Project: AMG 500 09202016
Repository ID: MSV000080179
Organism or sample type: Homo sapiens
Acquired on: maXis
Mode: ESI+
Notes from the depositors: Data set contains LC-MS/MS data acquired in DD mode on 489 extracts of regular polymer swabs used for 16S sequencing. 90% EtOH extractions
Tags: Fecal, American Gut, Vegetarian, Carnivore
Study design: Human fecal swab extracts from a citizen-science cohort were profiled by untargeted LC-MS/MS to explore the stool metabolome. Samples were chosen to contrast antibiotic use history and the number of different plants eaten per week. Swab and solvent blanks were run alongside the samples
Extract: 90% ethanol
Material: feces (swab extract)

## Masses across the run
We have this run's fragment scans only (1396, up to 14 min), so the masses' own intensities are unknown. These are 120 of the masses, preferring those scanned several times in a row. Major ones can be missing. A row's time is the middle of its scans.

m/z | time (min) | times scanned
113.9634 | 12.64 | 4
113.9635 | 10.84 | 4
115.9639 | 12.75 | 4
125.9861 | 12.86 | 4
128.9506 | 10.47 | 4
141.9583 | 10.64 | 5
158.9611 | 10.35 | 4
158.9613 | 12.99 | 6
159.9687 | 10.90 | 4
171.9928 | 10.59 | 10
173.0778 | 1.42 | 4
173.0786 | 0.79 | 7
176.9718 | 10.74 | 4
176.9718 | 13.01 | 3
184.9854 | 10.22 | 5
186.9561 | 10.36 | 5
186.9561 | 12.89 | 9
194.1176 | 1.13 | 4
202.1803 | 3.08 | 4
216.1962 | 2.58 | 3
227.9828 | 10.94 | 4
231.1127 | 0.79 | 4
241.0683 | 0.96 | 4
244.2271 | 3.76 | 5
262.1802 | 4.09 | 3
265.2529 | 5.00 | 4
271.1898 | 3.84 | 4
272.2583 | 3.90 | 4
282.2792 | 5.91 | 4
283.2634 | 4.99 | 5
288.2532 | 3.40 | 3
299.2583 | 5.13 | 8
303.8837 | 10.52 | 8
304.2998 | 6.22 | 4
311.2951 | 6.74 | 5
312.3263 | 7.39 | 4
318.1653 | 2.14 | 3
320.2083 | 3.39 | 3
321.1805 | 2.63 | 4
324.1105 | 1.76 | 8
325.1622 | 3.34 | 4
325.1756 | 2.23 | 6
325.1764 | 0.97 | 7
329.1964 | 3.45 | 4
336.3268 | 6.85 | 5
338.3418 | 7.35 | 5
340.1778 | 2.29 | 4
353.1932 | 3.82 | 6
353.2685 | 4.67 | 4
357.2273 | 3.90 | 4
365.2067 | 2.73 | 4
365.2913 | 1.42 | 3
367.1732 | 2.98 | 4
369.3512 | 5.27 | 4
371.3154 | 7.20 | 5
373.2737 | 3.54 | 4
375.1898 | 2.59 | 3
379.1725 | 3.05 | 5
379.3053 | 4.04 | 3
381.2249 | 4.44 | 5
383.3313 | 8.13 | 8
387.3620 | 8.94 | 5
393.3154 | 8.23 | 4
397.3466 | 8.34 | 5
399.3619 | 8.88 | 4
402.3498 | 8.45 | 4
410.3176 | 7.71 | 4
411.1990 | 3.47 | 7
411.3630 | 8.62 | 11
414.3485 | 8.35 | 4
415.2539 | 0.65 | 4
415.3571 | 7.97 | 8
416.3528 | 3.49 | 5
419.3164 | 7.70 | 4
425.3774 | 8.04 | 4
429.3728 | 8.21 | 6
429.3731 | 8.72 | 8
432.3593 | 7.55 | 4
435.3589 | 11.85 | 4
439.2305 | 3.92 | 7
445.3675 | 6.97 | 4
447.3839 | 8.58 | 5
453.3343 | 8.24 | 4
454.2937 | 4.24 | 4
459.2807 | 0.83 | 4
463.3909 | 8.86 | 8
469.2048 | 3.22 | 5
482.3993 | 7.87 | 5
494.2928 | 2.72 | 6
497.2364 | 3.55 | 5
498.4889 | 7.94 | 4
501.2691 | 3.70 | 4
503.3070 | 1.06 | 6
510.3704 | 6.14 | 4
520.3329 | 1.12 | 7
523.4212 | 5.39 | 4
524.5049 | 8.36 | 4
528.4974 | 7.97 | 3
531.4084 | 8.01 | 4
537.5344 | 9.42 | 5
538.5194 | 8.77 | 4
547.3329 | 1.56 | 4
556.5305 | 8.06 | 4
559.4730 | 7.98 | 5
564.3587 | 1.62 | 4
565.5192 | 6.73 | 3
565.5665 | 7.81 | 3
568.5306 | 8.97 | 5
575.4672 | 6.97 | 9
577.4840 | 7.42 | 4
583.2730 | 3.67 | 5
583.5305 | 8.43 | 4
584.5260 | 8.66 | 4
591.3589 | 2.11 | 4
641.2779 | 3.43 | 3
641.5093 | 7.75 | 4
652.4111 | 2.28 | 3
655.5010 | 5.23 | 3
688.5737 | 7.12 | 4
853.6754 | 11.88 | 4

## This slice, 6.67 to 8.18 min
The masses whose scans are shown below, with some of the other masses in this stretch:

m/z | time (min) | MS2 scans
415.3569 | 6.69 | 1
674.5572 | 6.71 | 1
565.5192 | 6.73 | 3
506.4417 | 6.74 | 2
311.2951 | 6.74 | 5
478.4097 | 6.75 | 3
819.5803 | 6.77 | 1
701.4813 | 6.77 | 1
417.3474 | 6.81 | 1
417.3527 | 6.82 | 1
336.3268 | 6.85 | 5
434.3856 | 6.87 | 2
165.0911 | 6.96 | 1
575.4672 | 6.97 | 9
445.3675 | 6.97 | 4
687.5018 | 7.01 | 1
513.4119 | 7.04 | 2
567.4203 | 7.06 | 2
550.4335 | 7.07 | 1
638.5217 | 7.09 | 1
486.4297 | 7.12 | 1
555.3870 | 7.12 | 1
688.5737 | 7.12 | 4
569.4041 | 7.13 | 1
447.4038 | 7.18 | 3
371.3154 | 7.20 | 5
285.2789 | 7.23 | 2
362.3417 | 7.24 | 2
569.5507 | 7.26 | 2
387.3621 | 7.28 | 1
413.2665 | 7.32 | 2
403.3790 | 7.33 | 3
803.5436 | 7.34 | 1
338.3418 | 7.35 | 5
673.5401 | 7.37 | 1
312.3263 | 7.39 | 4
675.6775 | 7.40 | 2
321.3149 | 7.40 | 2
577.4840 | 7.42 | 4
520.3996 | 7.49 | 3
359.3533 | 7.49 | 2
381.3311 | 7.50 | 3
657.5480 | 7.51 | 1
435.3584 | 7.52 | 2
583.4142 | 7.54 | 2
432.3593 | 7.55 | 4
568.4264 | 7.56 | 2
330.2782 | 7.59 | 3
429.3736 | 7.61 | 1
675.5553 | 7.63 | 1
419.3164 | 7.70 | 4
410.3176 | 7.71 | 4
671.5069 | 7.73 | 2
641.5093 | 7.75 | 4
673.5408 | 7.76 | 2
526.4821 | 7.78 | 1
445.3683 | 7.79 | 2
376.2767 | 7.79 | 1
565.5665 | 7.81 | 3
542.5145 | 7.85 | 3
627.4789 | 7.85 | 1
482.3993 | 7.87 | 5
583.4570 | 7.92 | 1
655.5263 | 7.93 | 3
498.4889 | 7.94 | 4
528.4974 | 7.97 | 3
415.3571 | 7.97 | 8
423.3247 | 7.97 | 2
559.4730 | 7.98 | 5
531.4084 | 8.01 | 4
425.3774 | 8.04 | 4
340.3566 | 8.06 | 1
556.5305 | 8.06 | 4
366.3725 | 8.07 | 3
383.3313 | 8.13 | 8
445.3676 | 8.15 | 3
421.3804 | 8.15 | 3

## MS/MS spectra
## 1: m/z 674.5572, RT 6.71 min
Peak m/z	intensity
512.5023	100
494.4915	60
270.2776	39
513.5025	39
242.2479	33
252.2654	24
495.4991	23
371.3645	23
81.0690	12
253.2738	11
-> Mass differences fit C6H10O5 to 512.5023, C6H12O6 to 494.4915. No formula scored well. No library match.

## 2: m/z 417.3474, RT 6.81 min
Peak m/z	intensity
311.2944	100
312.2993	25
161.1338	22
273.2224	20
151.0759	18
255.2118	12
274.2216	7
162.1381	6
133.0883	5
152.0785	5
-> Formula candidates: C26H45N2O2+ 0.43. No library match.

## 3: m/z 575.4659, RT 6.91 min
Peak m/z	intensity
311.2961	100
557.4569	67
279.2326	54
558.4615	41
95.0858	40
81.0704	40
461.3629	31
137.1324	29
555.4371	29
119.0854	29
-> Best ion formula, uncertain: C36H63O5+.
Peaks:
- m/z 81.0704 C6H9+
- m/z 95.0858 C7H11+
- m/z 119.0854 C9H11+
- m/z 137.1324 C10H17+
- m/z 279.2326 C18H31O2+
- m/z 311.2961 C20H39O2+
- m/z 461.3629 C29H49O4+ (loss of C7H14O)
- m/z 557.4569 C36H61O4+ (loss of H2O)
- m/z 558.4615 C36H62O4+•

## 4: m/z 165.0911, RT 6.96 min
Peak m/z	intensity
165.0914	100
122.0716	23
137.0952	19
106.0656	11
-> C10H13O2+; most likely C10H12O2 as [M+H]+. No structure assigned.
Ranked candidates for C10H12O2 [M+H]+:
- 3-methyl-6-propan-2-ylcyclohexa-3,5-diene-1,2-dione, CC1=CC=C(C(C)C)C(=O)C1=O: 0.28
- 4-Methoxy-2,5-dimethylbenzaldehyde, COc1cc(C)c(C=O)cc1C: 0.09
- 2-(4-hydroxy-2,3-dimethylphenyl)acetaldehyde, Cc1c(O)ccc(CC=O)c1C: 0.08
- not listed: 0.55
Peaks:
- m/z 122.0716 C8H10O+•
- m/z 137.0952 C9H13O+ (loss of CO)
- m/z 165.0914 C10H13O2+ (precursor)

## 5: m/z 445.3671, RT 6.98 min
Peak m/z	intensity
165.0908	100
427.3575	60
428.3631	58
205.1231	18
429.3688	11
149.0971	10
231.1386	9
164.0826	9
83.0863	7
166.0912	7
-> The ion is C29H49O3+. Likely class: Prenol lipids.
Peaks:
- m/z 83.0863 C6H11+
- m/z 165.0908 C10H13O2+
- m/z 205.1231 C13H17O2+
- m/z 231.1386 C15H19O2+
- m/z 427.3575 C29H47O2+ (loss of H2O)
- m/z 428.3631 C29H48O2+•

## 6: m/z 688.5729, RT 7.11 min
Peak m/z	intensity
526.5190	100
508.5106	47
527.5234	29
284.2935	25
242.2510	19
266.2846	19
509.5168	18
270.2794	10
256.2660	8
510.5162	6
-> C39H78NO8+; most likely C39H77NO8 as [M+H]+. No structure assigned. Likely class: Sphingolipids.
Peaks:
- m/z 266.2846 C18H36N+
- m/z 270.2794 C17H36NO+
- m/z 284.2935 C18H38NO+
- m/z 508.5106 C33H66NO2+ (loss of C6H12O6)
- m/z 526.5190 C33H68NO3+ (loss of C6H10O5)

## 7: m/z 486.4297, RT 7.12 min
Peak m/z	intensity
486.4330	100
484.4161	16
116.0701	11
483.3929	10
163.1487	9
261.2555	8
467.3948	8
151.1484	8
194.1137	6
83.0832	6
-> Fragments with one fitting formula: 163.1487 C12H19+, 151.1484 C11H19+, 116.0701 C5H10NO2+. No formula scored well. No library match.

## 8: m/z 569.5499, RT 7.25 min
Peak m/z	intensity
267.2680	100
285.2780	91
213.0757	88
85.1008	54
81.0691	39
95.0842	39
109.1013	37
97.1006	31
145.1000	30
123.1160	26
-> The ion is C36H73O4+.
Peaks:
- m/z 81.0691 C6H9+
- m/z 85.1008 C6H13+
- m/z 97.1006 C7H13+
- m/z 109.1013 C8H13+
- m/z 123.1160 C9H15+
- m/z 145.1000 C11H13+
- m/z 267.2680 C18H35O+
- m/z 285.2780 C18H37O2+

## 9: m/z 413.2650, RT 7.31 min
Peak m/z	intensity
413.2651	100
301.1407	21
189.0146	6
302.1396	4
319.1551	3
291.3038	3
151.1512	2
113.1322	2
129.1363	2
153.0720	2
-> Tentatively Diisooctyl phthalate, CC(C)CCCCCOC(=O)c1ccccc1C(=O)OCCCCCC(C)C or a related isomer (C24H38O4, [M+Na]+). Likely class: Benzene and substituted derivatives.
Peaks:
- m/z 113.1322 C8H17+
- m/z 189.0146 C8H6NaO4+
- m/z 301.1407 C16H22NaO4+ (loss of C8H16)
- m/z 413.2651 C24H38NaO4+ (precursor)

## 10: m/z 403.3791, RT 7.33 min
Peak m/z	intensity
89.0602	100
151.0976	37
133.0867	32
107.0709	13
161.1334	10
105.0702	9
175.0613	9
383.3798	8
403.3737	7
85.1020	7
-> C24H51O4+; most likely C24H50O4 as [M+H]+. No structure assigned. Likely class: Organooxygen compounds.
Ranked candidates for C24H50O4 [M+H]+:
- 2-[2-(2-octadecoxyethoxy)ethoxy]ethanol, CCCCCCCCCCCCCCCCCCOCCOCCOCCO: 0.38
- 1-[2-[2-(2-nonoxyethoxy)ethoxy]ethoxy]nonane, CCCCCCCCCOCCOCCOCCOCCCCCCCCC: 0.03
- not listed: 0.59
Peaks:
- m/z 85.1020 C6H13+
- m/z 105.0702 C8H9+
- m/z 107.0709 C4H11O3+
- m/z 403.3737 C24H51O4+ (precursor)

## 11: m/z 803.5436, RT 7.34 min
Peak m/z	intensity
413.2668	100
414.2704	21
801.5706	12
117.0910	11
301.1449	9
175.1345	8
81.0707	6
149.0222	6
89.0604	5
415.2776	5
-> Comes out with scan 9, and together they fit one molecule, C24H38O4, as [M+Na]+ there and [2M+Na]+ here. The ion is then C48H76NaO8+.
Peaks:
- m/z 81.0707 C6H9+
- m/z 117.0910 C6H13O2+
- m/z 149.0222 C8H5O3+
- m/z 301.1449 C18H21O4+

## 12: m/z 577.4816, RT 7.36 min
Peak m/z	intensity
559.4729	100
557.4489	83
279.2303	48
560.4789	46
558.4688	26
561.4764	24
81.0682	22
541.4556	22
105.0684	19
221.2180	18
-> Best ion formula, uncertain: C36H65O5+. A better scan would help confirm this.

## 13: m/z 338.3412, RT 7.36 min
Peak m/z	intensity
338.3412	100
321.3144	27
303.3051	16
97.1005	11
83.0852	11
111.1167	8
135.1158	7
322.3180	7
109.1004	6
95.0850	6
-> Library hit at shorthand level: FA 22:1 amide | C22H43NO | [M+H]+. The chain is known only by its carbons and double bonds.
Peaks:
- m/z 83.0852 C6H11+
- m/z 95.0850 C7H11+
- m/z 97.1005 C7H13+
- m/z 109.1004 C8H13+
- m/z 111.1167 C8H15+
- m/z 135.1158 C10H15+
- m/z 303.3051 C22H39+ (loss of H2O + NH3)
- m/z 321.3144 C22H41O+ (loss of NH3)
- m/z 338.3412 C22H44NO+ (precursor)

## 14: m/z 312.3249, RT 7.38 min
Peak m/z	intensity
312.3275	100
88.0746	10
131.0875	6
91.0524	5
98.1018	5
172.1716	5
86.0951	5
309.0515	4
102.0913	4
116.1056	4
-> Best ion formula, uncertain: C20H42NO+. A better scan would help confirm this.

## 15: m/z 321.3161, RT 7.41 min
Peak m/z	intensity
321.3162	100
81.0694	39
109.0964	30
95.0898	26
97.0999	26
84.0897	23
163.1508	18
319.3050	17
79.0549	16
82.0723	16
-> Appears at about the same time as scan 13, and together they fit one molecule, C22H43NO, as [M+H]+ there and [M+H-NH3]+ here. That would make the ion C22H41O+.

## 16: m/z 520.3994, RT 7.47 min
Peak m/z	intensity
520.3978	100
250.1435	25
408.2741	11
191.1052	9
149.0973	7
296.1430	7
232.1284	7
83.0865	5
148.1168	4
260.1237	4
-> Fragments with one fitting formula: 83.0865 C6H11+. No formula scored well. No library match.

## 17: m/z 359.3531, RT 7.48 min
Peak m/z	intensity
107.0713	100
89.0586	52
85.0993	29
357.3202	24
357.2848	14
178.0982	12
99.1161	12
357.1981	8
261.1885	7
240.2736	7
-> Best ion formula, uncertain: C22H47O3+. A better scan would help confirm this.

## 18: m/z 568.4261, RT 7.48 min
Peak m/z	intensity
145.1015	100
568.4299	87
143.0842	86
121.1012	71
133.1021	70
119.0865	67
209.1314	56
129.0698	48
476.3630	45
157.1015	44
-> Fragments with one fitting formula: 157.1015 C12H13+, 145.1015 C11H13+, 129.0698 C10H9+, 121.1012 C9H13+. No formula scored well. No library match.

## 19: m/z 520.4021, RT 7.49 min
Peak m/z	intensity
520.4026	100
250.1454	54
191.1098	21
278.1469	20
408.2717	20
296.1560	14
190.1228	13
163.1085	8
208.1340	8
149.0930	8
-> Best ion formula, uncertain: C28H58NO5S+. A better scan would help confirm this.

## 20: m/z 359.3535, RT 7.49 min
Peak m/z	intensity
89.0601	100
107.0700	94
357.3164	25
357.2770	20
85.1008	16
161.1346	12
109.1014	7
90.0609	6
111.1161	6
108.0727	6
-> Best ion formula, uncertain: C22H47O3+. A better scan would help confirm this.
Ranked candidates for C22H46O3 [M+H]+:
- 2-(2-octadecoxyethoxy)ethanol, CCCCCCCCCCCCCCCCCCOCCOCCO: 0.09
- 2-methoxy-3-octadecoxypropan-1-ol, CCCCCCCCCCCCCCCCCCOCC(CO)OC: 0.08
- 2-[2-(16-methylheptadecoxy)ethoxy]ethanol, CC(C)CCCCCCCCCCCCCCCOCCOCCO: 0.05
- 1-methoxy-3-octadecoxypropan-2-ol, CCCCCCCCCCCCCCCCCCOCC(O)COC: 0.05
- not listed: 0.73
Peaks:
- m/z 85.1008 C6H13+
- m/z 107.0700 C4H11O3+
- m/z 109.1014 C8H13+
- m/z 111.1161 C8H15+

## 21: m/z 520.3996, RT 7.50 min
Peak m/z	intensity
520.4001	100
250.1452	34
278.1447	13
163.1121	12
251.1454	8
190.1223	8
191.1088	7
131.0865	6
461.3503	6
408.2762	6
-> Best ion formula, uncertain: C28H58NO5S+. A better scan would help confirm this.
Ranked candidates for C28H57NO5S [M+H]+:
- 2-(heptadecanoylamino)-3-hydroxyundecane-1-sulfonic acid, CCCCCCCCCCCCCCCCC(=O)NC(CS(=O)(=O)O)C(O)CCCCCCCC: 0.13
- not listed: 0.87
Peaks:
- m/z 163.1121 C11H15O+
- m/z 190.1223 C12H16NO+
- m/z 191.1088 C9H19O2S+
- m/z 250.1452 C11H24NO3S+
- m/z 251.1454 C15H23OS+
- m/z 408.2762 C20H42NO5S+ (loss of C8H16)
- m/z 520.4001 C28H58NO5S+ (precursor)

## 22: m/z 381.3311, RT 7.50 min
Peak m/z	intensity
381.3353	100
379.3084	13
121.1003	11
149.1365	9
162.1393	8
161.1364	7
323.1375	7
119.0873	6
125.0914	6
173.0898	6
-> Best ion formula, uncertain: C22H46NaO3+. Another ion of the same compound would help confirm this.

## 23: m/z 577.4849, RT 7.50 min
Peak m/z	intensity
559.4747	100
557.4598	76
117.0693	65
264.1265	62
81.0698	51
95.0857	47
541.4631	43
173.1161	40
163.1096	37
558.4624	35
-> Best ion formula, uncertain: C36H65O5+. A better scan would help confirm this.
Peaks:
- m/z 81.0698 C6H9+
- m/z 95.0857 C7H11+
- m/z 117.0693 C9H9+
- m/z 173.1161 C9H17O3+
- m/z 541.4631 C36H61O3+ (loss of 2 H2O)
- m/z 559.4747 C36H63O4+ (loss of H2O)

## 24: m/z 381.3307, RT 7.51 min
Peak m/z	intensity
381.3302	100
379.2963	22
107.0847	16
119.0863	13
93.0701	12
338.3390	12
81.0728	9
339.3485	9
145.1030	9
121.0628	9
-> Fragments with one fitting formula: 119.0863 C9H11+, 107.0847 C8H11+, 93.0701 C7H9+. No formula scored well. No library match.

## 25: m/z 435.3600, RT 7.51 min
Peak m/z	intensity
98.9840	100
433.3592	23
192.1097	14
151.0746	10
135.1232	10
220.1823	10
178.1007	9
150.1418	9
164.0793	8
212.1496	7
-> Best ion formula, uncertain: C24H52O4P+. Likely class: Organic phosphoric acids and derivatives.
Ranked candidates for C24H51O4P [M+H]+:
- Tris(2-ethylhexyl)phosphate, CCCCC(CC)COP(=O)(OCC(CC)CCCC)OCC(CC)CCCC: 0.25
- didodecyl hydrogen phosphate, CCCCCCCCCCCCOP(=O)(O)OCCCCCCCCCCCC: 0.06
- trioctyl phosphate, CCCCCCCCOP(=O)(OCCCCCCCC)OCCCCCCCC: 0.04
- tetracosyl dihydrogen phosphate, CCCCCCCCCCCCCCCCCCCCCCCCOP(=O)(O)O: 0.03
- not listed: 0.62
Peaks:
- m/z 98.9840 H4O4P+

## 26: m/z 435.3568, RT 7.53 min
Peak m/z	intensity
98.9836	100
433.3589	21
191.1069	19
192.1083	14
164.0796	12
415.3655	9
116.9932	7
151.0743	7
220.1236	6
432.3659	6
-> Best ion formula, uncertain: C24H52O4P+. A better scan would help confirm this.
Ranked candidates for C24H51O4P [M+H]+:
- Tris(2-ethylhexyl)phosphate, CCCCC(CC)COP(=O)(OCC(CC)CCCC)OCC(CC)CCCC: 0.18
- didodecyl hydrogen phosphate, CCCCCCCCCCCCOP(=O)(O)OCCCCCCCCCCCC: 0.04
- trioctyl phosphate, CCCCCCCCOP(=O)(OCCCCCCCC)OCCCCCCCC: 0.03
- not listed: 0.75
Peaks:
- m/z 98.9836 H4O4P+

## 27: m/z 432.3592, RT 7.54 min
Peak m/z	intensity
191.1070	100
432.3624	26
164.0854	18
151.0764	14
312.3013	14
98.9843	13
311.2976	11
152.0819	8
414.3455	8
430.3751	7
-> Formula candidates: C26H46N3O2+ 0.65; C24H51NO3P+ 0.09. The first would be C26H45N3O2 as [M+H]+. If C26H46N3O2+: peaks explained: 414.3455 C26H44N3O+, 312.3013 C18H38N3O+, 191.1070 C12H15O2+, 152.0819 C7H10N3O+. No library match.

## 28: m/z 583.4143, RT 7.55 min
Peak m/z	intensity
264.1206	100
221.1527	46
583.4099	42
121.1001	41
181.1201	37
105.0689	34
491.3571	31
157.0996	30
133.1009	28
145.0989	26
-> Best ion formula, uncertain: C40H55O3+. Likely class: Prenol lipids.
Ranked candidates for C40H56O4 [M+H-H2O]+:
- 9'-cis-neoxanthin, CC(C=C=C1C(C)(C)CC(O)CC1(C)O)=CC=CC(C)=CC=CC=C(C)C=CC=C(C)C=CC12OC1(C)CC(O)CC2(C)C: 0.24
- not listed: 0.76
Peaks:
- m/z 105.0689 C8H9+
- m/z 121.1001 C9H13+
- m/z 133.1009 C10H13+
- m/z 221.1527 C14H21O2+
- m/z 583.4099 C40H55O3+ (precursor)

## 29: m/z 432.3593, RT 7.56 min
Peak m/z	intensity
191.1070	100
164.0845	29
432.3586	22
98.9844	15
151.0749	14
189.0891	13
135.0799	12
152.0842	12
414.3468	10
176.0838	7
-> Formula candidates: C26H46N3O2+ 0.24; C24H51NO3P+ 0.17. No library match.

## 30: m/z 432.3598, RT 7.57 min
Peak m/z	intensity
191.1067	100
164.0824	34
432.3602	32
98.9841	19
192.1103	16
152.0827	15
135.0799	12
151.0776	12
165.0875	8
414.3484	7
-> Formula candidates: C26H46N3O2+ 0.17. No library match.

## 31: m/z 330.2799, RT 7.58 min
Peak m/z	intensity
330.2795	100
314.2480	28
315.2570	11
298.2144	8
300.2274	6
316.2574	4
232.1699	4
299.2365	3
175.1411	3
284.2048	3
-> Best ion formula, uncertain: C22H36NO+.
Ranked candidates for C22H35NO [M+H]+:
- CC=C1C(=O)CC2C3CCC4CC(NC)CCC4(C)C3CCC12C: 0.14
- not listed: 0.86
Peaks:
- m/z 232.1699 C15H22NO+ (loss of C7H14)
- m/z 299.2365 C21H31O+ (loss of CH5N)
- m/z 314.2480 C21H32NO+ (loss of CH4)
- m/z 315.2570 C21H33NO+•
- m/z 330.2795 C22H36NO+ (precursor)

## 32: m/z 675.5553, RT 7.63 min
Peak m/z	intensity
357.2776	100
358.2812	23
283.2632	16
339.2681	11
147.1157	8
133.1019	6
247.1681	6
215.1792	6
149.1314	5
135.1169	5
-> The ion is C42H75O6+.
Peaks:
- m/z 133.1019 C10H13+
- m/z 135.1169 C10H15+
- m/z 147.1157 C11H15+
- m/z 149.1314 C11H17+
- m/z 215.1792 C16H23+
- m/z 247.1681 C16H23O2+
- m/z 283.2632 C18H35O2+
- m/z 339.2681 C24H35O+
- m/z 357.2776 C24H37O2+

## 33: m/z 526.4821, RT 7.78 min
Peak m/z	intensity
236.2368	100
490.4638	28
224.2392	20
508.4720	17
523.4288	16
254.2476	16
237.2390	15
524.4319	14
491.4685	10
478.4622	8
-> The ion is C32H64NO4+.
Peaks:
- m/z 236.2368 C16H30N+
- m/z 254.2476 C16H32NO+
- m/z 478.4622 C31H60NO2+ (loss of CH4O2)
- m/z 490.4638 C32H60NO2+ (loss of 2 H2O)
- m/z 508.4720 C32H62NO3+ (loss of H2O)

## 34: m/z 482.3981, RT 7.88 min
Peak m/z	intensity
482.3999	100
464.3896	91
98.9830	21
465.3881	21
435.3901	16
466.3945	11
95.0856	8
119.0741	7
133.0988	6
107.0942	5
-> Fragments with one fitting formula: 95.0856 C7H11+. No formula scored well. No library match.

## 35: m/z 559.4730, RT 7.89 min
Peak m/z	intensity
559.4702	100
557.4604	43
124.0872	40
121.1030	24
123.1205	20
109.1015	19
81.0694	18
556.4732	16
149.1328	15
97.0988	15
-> Best ion formula, uncertain: C36H63O4+.

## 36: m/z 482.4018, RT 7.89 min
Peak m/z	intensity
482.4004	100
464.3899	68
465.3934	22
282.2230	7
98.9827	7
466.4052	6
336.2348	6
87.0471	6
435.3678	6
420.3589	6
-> Mass differences fit H2O to 464.3899. Formula candidates: C32H52NO2+ 0.77. The first would be C32H51NO2 as [M+H]+. If C32H52NO2+: peaks explained: 464.3899 C32H50NO+, 282.2230 C20H28N+. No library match.

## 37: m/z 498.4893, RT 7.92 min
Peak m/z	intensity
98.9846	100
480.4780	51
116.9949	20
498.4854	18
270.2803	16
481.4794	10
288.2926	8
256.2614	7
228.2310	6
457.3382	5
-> The ion is C31H64NO3+. Much of the strong signal is not assigned to this ion.

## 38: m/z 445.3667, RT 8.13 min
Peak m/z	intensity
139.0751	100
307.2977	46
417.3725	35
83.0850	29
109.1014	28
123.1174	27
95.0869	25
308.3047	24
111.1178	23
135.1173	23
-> Best ion formula, uncertain: C29H49O3+.
Peaks:
- m/z 83.0850 C6H11+
- m/z 109.1014 C8H13+
- m/z 123.1174 C9H15+
- m/z 135.1173 C10H15+
- m/z 139.0751 C8H11O2+
- m/z 307.2977 C21H39O+ (loss of C8H10O2)
- m/z 417.3725 C28H49O2+ (loss of CO)

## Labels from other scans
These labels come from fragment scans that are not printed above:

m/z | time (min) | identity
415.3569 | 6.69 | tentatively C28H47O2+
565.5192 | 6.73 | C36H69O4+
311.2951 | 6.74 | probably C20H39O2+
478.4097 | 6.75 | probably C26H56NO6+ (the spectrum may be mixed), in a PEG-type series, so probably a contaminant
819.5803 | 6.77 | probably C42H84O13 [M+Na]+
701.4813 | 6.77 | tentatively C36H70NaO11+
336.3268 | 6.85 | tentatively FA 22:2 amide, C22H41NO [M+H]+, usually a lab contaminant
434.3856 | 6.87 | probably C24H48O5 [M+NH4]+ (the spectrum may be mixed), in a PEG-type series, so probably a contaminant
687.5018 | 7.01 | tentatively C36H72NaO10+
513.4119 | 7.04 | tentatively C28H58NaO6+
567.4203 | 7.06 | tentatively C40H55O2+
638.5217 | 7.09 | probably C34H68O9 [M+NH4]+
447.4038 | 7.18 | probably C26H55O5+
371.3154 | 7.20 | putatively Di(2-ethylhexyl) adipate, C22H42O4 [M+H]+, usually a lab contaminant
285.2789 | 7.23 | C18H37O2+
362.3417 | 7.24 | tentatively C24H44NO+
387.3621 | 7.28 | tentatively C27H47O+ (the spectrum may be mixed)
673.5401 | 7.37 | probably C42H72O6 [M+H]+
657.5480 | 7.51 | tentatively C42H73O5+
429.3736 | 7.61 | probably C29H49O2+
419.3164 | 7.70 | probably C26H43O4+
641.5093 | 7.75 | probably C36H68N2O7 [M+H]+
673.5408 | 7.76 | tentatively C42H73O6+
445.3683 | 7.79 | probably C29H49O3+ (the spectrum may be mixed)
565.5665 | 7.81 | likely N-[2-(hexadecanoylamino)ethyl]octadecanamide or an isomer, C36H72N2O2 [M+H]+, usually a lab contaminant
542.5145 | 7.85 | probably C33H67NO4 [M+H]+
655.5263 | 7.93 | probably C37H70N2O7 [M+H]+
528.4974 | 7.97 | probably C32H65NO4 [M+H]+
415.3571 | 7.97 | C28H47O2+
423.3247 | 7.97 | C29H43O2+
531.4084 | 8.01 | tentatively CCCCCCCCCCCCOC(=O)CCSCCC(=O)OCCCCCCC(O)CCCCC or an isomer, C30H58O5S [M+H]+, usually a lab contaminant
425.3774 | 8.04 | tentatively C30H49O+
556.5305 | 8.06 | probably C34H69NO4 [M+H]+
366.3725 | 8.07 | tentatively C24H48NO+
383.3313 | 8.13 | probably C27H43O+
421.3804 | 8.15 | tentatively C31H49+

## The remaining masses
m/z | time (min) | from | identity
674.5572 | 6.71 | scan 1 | unlabelled
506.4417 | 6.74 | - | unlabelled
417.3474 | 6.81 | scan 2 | unlabelled
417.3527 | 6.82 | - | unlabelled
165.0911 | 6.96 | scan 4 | probably C10H12O2 [M+H]+
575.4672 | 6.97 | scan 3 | tentatively C36H63O5+
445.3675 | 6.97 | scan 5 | C29H49O3+
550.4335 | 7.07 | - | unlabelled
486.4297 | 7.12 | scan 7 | unlabelled
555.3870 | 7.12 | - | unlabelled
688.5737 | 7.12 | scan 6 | probably C39H77NO8 [M+H]+
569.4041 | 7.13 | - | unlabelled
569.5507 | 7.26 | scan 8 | C36H73O4+
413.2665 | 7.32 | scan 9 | tentatively Diisooctyl phthalate or an isomer, C24H38O4 [M+Na]+, usually a lab contaminant
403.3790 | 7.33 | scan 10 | probably C24H50O4 [M+H]+
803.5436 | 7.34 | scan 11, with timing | probably [2M+Na]+ of the molecule that gives 413.2665 (tentatively Diisooctyl phthalate or an isomer), usually a lab contaminant
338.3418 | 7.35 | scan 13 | putatively FA 22:1 amide, C22H43NO [M+H]+, usually a lab contaminant
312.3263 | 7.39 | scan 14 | tentatively C20H42NO+
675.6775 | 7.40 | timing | probably [2M+H]+ of the molecule that gives 338.3418 (putatively FA 22:1 amide), usually a lab contaminant
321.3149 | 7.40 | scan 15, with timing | probably [M+H-NH3]+ of the molecule that gives 338.3418 (putatively FA 22:1 amide), usually a lab contaminant
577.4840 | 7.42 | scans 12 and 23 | tentatively C36H65O5+
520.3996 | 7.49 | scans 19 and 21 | tentatively C28H58NO5S+
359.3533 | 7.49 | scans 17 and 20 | tentatively C22H47O3+
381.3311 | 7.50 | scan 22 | tentatively C22H46NaO3+
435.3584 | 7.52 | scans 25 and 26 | tentatively C24H52O4P+
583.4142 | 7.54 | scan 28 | tentatively C40H55O3+
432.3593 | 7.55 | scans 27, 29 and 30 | unlabelled
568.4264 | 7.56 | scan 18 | unlabelled
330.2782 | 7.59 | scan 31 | tentatively C22H36NO+
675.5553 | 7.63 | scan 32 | C42H75O6+
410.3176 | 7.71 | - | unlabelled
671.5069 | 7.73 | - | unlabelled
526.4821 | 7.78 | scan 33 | C32H64NO4+
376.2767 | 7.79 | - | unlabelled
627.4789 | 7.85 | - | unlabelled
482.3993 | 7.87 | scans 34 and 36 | unlabelled
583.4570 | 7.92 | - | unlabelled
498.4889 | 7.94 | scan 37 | probably C31H64NO3+ (the spectrum may be mixed)
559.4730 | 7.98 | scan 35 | tentatively C36H63O4+
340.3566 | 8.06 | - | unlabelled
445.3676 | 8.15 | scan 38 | tentatively C29H49O3+

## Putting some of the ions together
- At 7.32 min, 2 masses probably come from one molecule, tentatively Diisooctyl phthalate or an isomer (C24H38O4), usually a lab contaminant: 413.2665 [M+Na]+ and 803.5436 [2M+Na]+.
- At 7.35 min, 3 masses probably come from one molecule, putatively FA 22:1 amide (C22H43NO), usually a lab contaminant: 338.3418 [M+H]+, 675.6775 [2M+H]+ and 321.3149 [M+H-NH3]+.